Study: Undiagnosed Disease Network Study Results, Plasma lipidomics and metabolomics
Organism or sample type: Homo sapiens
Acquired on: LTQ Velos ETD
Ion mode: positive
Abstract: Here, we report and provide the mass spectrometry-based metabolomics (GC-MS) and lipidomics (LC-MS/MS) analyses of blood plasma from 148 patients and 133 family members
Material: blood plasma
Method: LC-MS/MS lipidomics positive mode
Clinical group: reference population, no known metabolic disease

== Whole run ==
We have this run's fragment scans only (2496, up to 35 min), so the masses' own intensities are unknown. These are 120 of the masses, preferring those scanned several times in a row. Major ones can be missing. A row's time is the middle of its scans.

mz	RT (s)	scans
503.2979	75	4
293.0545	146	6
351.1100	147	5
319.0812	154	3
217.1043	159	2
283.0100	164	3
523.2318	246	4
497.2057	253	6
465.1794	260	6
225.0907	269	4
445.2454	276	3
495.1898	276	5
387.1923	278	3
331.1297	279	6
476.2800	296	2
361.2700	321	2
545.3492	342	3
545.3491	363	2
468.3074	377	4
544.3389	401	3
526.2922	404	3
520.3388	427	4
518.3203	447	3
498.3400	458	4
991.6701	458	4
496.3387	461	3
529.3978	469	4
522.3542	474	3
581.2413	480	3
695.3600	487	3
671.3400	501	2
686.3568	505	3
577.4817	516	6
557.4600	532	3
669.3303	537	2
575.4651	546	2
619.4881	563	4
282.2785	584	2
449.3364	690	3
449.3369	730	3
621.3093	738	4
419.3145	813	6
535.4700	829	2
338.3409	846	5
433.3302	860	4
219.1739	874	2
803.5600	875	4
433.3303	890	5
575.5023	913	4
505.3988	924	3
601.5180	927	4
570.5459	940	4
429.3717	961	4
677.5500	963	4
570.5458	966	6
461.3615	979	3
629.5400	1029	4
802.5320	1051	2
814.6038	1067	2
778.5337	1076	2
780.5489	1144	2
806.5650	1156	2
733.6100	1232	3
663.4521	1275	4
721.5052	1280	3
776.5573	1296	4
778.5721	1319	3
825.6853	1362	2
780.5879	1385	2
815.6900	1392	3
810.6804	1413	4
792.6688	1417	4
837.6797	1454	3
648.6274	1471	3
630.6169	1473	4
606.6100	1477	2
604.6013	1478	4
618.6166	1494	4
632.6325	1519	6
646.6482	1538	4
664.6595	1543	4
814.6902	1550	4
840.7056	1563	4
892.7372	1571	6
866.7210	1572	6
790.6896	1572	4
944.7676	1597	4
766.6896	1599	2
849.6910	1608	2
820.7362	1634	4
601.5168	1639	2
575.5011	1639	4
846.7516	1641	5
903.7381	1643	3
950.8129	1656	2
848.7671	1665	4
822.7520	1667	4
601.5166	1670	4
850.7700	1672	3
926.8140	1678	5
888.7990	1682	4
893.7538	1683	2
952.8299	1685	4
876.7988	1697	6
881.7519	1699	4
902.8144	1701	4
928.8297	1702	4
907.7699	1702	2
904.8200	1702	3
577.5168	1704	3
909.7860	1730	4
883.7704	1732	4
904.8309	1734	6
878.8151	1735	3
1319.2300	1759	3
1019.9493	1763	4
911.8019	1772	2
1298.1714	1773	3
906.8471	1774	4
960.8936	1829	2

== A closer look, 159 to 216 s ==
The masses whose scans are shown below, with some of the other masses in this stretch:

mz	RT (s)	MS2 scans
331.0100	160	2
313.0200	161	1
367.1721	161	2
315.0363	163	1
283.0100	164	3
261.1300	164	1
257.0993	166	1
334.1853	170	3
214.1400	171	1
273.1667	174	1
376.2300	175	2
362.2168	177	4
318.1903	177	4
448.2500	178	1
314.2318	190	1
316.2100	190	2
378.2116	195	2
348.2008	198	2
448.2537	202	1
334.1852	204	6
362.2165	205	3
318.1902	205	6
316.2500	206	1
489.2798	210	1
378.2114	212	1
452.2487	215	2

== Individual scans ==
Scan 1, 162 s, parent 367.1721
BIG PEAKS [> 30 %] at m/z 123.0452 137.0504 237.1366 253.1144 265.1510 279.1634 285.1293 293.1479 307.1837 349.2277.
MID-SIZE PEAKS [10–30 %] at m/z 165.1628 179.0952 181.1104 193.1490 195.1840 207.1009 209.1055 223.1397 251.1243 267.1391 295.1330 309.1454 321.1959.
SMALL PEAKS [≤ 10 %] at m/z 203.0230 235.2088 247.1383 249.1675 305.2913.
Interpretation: Ion formula probably C17H28NaO7+. This scan alone may not settle the call. Some main peaks are unassigned, so the spectrum may be mixed.

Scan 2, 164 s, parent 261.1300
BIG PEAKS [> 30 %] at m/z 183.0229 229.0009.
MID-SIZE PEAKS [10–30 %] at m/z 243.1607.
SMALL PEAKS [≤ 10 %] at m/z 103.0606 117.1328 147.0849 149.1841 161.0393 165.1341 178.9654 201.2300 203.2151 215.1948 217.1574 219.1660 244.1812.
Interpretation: Ion formula C10H22NaO6+; adduct and structure open. This ion alone may not settle the call. Some main peaks are unassigned, so the spectrum may be mixed.

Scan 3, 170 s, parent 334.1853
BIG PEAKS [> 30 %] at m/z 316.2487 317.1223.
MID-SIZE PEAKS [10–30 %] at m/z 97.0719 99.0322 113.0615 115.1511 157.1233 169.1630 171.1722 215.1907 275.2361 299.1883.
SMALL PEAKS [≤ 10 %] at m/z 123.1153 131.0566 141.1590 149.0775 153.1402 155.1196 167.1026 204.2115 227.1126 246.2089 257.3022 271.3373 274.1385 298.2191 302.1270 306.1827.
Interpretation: Ion formula C15H28NO7+; adduct and structure open. This scan alone may not settle the call.

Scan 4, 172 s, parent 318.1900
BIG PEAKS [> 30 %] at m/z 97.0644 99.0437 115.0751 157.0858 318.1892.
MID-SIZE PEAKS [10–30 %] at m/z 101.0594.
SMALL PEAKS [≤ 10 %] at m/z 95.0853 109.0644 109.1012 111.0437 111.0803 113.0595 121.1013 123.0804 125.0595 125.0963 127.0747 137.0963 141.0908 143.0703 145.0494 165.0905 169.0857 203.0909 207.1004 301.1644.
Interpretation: Ion formula C15H28NO6+; adduct and structure open.
Annotated peaks: 95.0853 C7H11+; 97.0644 C6H9O+; 99.0437 C5H7O2+; 101.0594 C5H9O2+; 109.0644 C7H9O+; 113.0595 C6H9O2+; 115.0751 C6H11O2+; 123.0804 C8H11O+; 125.0595 C7H9O2+; 137.0963 C9H13O+; 141.0908 C8H13O2+; 143.0703 C7H11O3+; 145.0494 C6H9O4+; 157.0858 C8H13O3+; 169.0857 C9H13O3+; 203.0909 C9H15O5+; 318.1892 C15H28NO6+ (precursor)

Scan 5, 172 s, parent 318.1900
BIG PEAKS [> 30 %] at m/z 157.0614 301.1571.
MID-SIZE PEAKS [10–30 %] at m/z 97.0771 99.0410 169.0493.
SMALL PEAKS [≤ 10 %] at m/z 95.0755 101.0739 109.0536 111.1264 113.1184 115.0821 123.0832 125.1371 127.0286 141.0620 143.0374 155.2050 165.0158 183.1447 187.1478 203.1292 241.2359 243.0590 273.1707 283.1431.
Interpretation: Ion formula C15H28NO6+; adduct and structure open. This scan alone may not settle the call. Some main peaks are unassigned, so the spectrum may be mixed.

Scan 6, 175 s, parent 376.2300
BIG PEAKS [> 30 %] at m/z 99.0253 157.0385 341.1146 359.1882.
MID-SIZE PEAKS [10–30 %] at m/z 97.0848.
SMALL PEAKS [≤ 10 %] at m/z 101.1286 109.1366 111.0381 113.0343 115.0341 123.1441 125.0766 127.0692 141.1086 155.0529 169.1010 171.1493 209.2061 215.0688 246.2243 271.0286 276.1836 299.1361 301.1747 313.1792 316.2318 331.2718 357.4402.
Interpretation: Low-mass fragments fit 171.1493 C9H19N2O+, 169.1010 C13H13+, 113.0343 C4H5N2O2+.

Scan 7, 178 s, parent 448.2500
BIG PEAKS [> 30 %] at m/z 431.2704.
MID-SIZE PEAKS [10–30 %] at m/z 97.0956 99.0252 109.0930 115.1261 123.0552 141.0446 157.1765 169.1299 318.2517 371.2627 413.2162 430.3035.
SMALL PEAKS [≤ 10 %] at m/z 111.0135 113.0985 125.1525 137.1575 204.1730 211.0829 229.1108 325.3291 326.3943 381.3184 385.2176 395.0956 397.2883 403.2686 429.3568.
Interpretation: Low-mass fragments fit 141.0446 C9H5N2+, 123.0552 C6H7N2O+.

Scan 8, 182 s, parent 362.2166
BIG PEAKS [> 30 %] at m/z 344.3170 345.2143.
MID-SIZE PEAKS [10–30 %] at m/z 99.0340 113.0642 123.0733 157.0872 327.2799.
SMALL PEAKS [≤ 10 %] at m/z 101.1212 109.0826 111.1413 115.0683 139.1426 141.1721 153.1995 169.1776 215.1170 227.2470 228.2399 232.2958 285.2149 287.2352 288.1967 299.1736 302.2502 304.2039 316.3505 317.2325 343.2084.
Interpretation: Ion formula C17H32NO7+; adduct and structure open. This scan alone may not settle the call.

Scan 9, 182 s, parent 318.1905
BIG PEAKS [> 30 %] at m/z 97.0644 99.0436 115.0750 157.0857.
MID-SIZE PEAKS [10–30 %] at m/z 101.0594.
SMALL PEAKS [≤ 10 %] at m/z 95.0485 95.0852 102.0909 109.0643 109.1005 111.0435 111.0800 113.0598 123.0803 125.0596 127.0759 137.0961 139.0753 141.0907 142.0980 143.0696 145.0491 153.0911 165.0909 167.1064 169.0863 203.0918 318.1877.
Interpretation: Ion formula C15H28NO6+; adduct and structure open.
Annotated peaks: 95.0852 C7H11+; 97.0644 C6H9O+; 99.0436 C5H7O2+; 101.0594 C5H9O2+; 109.0643 C7H9O+; 111.0435 C6H7O2+; 113.0598 C6H9O2+; 115.0750 C6H11O2+; 123.0803 C8H11O+; 125.0596 C7H9O2+; 127.0759 C7H11O2+; 137.0961 C9H13O+; 139.0753 C8H11O2+; 141.0907 C8H13O2+; 145.0491 C6H9O4+; 157.0857 C8H13O3+; 318.1877 C15H28NO6+ (precursor)

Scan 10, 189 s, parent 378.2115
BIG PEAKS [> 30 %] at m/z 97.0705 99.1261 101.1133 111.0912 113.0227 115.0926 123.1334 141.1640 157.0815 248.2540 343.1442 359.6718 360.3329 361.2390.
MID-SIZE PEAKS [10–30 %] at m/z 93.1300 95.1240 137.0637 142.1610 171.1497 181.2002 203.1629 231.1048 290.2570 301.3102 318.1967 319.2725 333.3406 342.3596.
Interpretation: Ion formula probably C17H32NO8+. This scan alone may not settle the call. Some main peaks are unassigned, so the spectrum may be mixed.

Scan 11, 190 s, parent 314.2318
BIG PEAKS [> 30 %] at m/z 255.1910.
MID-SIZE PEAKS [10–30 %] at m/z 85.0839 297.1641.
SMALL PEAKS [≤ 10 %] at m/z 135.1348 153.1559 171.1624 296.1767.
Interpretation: Ion formula probably C17H32NO4+. This scan alone may not settle the call. Some main peaks are unassigned, so the spectrum may be mixed.

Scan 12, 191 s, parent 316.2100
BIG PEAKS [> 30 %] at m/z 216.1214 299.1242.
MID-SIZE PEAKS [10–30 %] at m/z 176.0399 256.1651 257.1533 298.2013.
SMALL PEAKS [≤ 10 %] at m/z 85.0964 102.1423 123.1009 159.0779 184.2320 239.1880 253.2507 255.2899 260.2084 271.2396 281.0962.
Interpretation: Ion formula probably C16H30NO5+. This scan alone may not settle the call.

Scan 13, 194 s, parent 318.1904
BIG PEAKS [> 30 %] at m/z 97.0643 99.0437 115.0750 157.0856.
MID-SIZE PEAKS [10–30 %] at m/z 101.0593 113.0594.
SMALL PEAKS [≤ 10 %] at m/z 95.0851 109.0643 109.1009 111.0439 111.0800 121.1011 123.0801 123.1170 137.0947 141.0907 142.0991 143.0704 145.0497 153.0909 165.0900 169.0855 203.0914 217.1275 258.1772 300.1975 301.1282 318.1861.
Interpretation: Ion C15H28NO6+, likely [M+NH4]+ of C15H24O6; structure open.
Annotated peaks: 95.0851 C7H11+; 97.0643 C6H9O+; 99.0437 C5H7O2+; 101.0593 C5H9O2+; 109.0643 C7H9O+; 111.0439 C6H7O2+; 111.0800 C7H11O+; 113.0594 C6H9O2+; 115.0750 C6H11O2+; 123.0801 C8H11O+; 141.0907 C8H13O2+; 143.0704 C7H11O3+; 145.0497 C6H9O4+; 157.0856 C8H13O3+; 169.0855 C9H13O3+

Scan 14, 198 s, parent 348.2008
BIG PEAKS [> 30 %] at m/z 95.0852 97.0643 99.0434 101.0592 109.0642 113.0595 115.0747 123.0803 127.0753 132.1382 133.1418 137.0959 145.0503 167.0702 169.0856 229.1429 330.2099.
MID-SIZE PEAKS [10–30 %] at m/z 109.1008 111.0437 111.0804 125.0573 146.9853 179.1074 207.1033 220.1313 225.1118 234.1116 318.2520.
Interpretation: Ion formula C16H30NO7+; adduct and structure open.
Annotated peaks: 95.0852 C7H11+; 97.0643 C6H9O+; 99.0434 C5H7O2+; 101.0592 C5H9O2+; 109.0642 C7H9O+; 109.1008 C8H13+; 111.0437 C6H7O2+; 111.0804 C7H11O+; 113.0595 C6H9O2+; 115.0747 C6H11O2+; 123.0803 C8H11O+; 127.0753 C7H11O2+; 137.0959 C9H13O+; 167.0702 C9H11O3+; 169.0856 C9H13O3+; 229.1429 C12H21O4+; 234.1116 C13H16NO3+

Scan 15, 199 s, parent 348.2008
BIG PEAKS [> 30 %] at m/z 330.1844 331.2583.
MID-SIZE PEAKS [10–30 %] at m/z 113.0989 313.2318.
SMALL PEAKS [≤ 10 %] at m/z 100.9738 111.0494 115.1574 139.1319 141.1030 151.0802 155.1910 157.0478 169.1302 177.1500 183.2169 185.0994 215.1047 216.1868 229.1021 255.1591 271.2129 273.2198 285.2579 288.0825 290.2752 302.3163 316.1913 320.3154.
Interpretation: Ion formula probably C16H30NO7+. This scan alone may not settle the call. Some main peaks are unassigned, so the spectrum may be mixed.

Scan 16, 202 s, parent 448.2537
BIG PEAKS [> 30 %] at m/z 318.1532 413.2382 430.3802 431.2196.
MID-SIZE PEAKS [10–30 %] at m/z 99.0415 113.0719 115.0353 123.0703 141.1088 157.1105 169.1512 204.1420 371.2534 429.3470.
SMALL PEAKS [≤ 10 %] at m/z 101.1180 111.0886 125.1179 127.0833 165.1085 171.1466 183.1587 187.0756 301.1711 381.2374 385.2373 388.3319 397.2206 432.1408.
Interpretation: Ion formula probably C21H38NO9+. This scan alone may not settle the call. Some main peaks are unassigned, so the spectrum may be mixed.

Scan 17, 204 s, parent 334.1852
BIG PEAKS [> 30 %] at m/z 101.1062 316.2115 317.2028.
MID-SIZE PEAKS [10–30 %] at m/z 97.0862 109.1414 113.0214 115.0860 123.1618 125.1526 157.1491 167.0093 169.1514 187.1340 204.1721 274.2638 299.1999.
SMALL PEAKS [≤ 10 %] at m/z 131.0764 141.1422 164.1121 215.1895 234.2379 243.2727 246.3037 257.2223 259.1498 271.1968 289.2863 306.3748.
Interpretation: Ion formula C15H28NO7+; adduct and structure open. This scan alone may not settle the call. Some main peaks are unassigned, so the spectrum may be mixed.

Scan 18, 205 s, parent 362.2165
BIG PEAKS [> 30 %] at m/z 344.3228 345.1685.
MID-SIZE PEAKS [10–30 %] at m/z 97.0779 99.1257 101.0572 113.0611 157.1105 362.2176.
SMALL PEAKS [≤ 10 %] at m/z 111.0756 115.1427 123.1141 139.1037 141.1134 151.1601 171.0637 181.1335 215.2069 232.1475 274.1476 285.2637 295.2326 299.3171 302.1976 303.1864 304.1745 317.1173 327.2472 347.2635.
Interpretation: Ion formula C17H32NO7+; adduct and structure open. This scan alone may not settle the call. Some main peaks are unassigned, so the spectrum may be mixed.

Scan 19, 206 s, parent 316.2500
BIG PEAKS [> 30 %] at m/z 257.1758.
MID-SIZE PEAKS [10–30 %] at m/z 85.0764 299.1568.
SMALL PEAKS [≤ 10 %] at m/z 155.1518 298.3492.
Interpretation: Mass differences fit C3H9N to 257.1758. Low-mass fragments fit 85.0764 C4H9N2+.

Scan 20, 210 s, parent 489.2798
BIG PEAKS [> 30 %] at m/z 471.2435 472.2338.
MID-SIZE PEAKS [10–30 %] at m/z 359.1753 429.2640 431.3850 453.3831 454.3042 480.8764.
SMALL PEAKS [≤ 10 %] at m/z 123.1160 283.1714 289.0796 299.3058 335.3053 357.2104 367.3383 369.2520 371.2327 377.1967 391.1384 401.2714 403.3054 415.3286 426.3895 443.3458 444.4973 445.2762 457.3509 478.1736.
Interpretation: Ion formula probably C26H42NaO7+. This scan alone may not settle the call. Some main peaks are unassigned, so the spectrum may be mixed.

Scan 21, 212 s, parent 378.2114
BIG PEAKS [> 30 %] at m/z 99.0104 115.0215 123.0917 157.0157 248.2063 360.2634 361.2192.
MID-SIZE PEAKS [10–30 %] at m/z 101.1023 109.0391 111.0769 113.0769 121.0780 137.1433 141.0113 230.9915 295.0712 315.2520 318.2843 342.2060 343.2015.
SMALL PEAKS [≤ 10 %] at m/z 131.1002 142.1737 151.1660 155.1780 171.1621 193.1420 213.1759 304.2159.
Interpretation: Low-mass fragments fit 123.0917 C7H11N2+, 109.0391 C5H5N2O+.

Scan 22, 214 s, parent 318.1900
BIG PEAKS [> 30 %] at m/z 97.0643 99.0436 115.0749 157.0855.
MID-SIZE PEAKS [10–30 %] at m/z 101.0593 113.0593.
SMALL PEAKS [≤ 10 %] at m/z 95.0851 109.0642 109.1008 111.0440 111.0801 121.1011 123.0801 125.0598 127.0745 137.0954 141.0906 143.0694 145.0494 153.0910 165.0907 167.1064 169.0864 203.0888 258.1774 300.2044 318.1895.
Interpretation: Ion C15H28NO6+, likely [M+NH4]+ of C15H24O6; structure open.
Annotated peaks: 95.0851 C7H11+; 97.0643 C6H9O+; 99.0436 C5H7O2+; 101.0593 C5H9O2+; 109.0642 C7H9O+; 111.0440 C6H7O2+; 111.0801 C7H11O+; 113.0593 C6H9O2+; 115.0749 C6H11O2+; 123.0801 C8H11O+; 125.0598 C7H9O2+; 137.0954 C9H13O+; 141.0906 C8H13O2+; 145.0494 C6H9O4+; 157.0855 C8H13O3+; 169.0864 C9H13O3+; 318.1895 C15H28NO6+ (precursor)

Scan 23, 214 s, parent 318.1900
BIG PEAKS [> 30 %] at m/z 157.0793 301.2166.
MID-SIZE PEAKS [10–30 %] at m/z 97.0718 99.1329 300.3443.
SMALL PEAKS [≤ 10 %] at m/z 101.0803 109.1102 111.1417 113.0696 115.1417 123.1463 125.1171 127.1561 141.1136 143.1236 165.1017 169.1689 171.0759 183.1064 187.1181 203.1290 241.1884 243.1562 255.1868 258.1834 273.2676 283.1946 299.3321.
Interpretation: Ion formula C15H28NO6+; adduct and structure open. This scan alone may not settle the call. Some main peaks are unassigned, so the spectrum may be mixed.

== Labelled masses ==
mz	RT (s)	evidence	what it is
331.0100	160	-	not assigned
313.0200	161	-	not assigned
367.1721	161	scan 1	tentatively C17H28NaO7+ (the spectrum may be mixed)
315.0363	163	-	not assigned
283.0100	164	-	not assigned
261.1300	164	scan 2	probably C10H22NaO6+ (the spectrum may be mixed)
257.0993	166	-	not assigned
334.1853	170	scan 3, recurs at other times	probably C15H28NO7+ (perhaps background, or a peak's tail)
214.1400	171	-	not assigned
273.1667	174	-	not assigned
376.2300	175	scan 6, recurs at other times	not assigned (perhaps background, or a peak's tail)
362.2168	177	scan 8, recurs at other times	probably C17H32NO7+ (perhaps background, or a peak's tail)
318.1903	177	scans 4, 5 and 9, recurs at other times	C15H28NO6+ (perhaps background, or a peak's tail)
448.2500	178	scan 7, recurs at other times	not assigned (perhaps background, or a peak's tail)
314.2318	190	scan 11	tentatively C17H32NO4+ (the spectrum may be mixed)
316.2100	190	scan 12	tentatively C16H30NO5+
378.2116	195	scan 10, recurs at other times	tentatively C17H32NO8+ (the spectrum may be mixed) (perhaps background, or a peak's tail)
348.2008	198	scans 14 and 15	C16H30NO7+
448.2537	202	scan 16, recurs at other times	tentatively C21H38NO9+ (the spectrum may be mixed) (perhaps background, or a peak's tail)
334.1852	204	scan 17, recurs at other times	probably C15H28NO7+ (the spectrum may be mixed) (perhaps background, or a peak's tail)
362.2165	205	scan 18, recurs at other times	probably C17H32NO7+ (the spectrum may be mixed) (perhaps background, or a peak's tail)
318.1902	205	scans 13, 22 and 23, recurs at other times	probably C15H24O6 [M+NH4]+ (perhaps background, or a peak's tail)
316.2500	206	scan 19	not assigned
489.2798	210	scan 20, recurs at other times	tentatively C26H42NaO7+ (the spectrum may be mixed) (perhaps background, or a peak's tail)
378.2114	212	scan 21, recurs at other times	not assigned (perhaps background, or a peak's tail)
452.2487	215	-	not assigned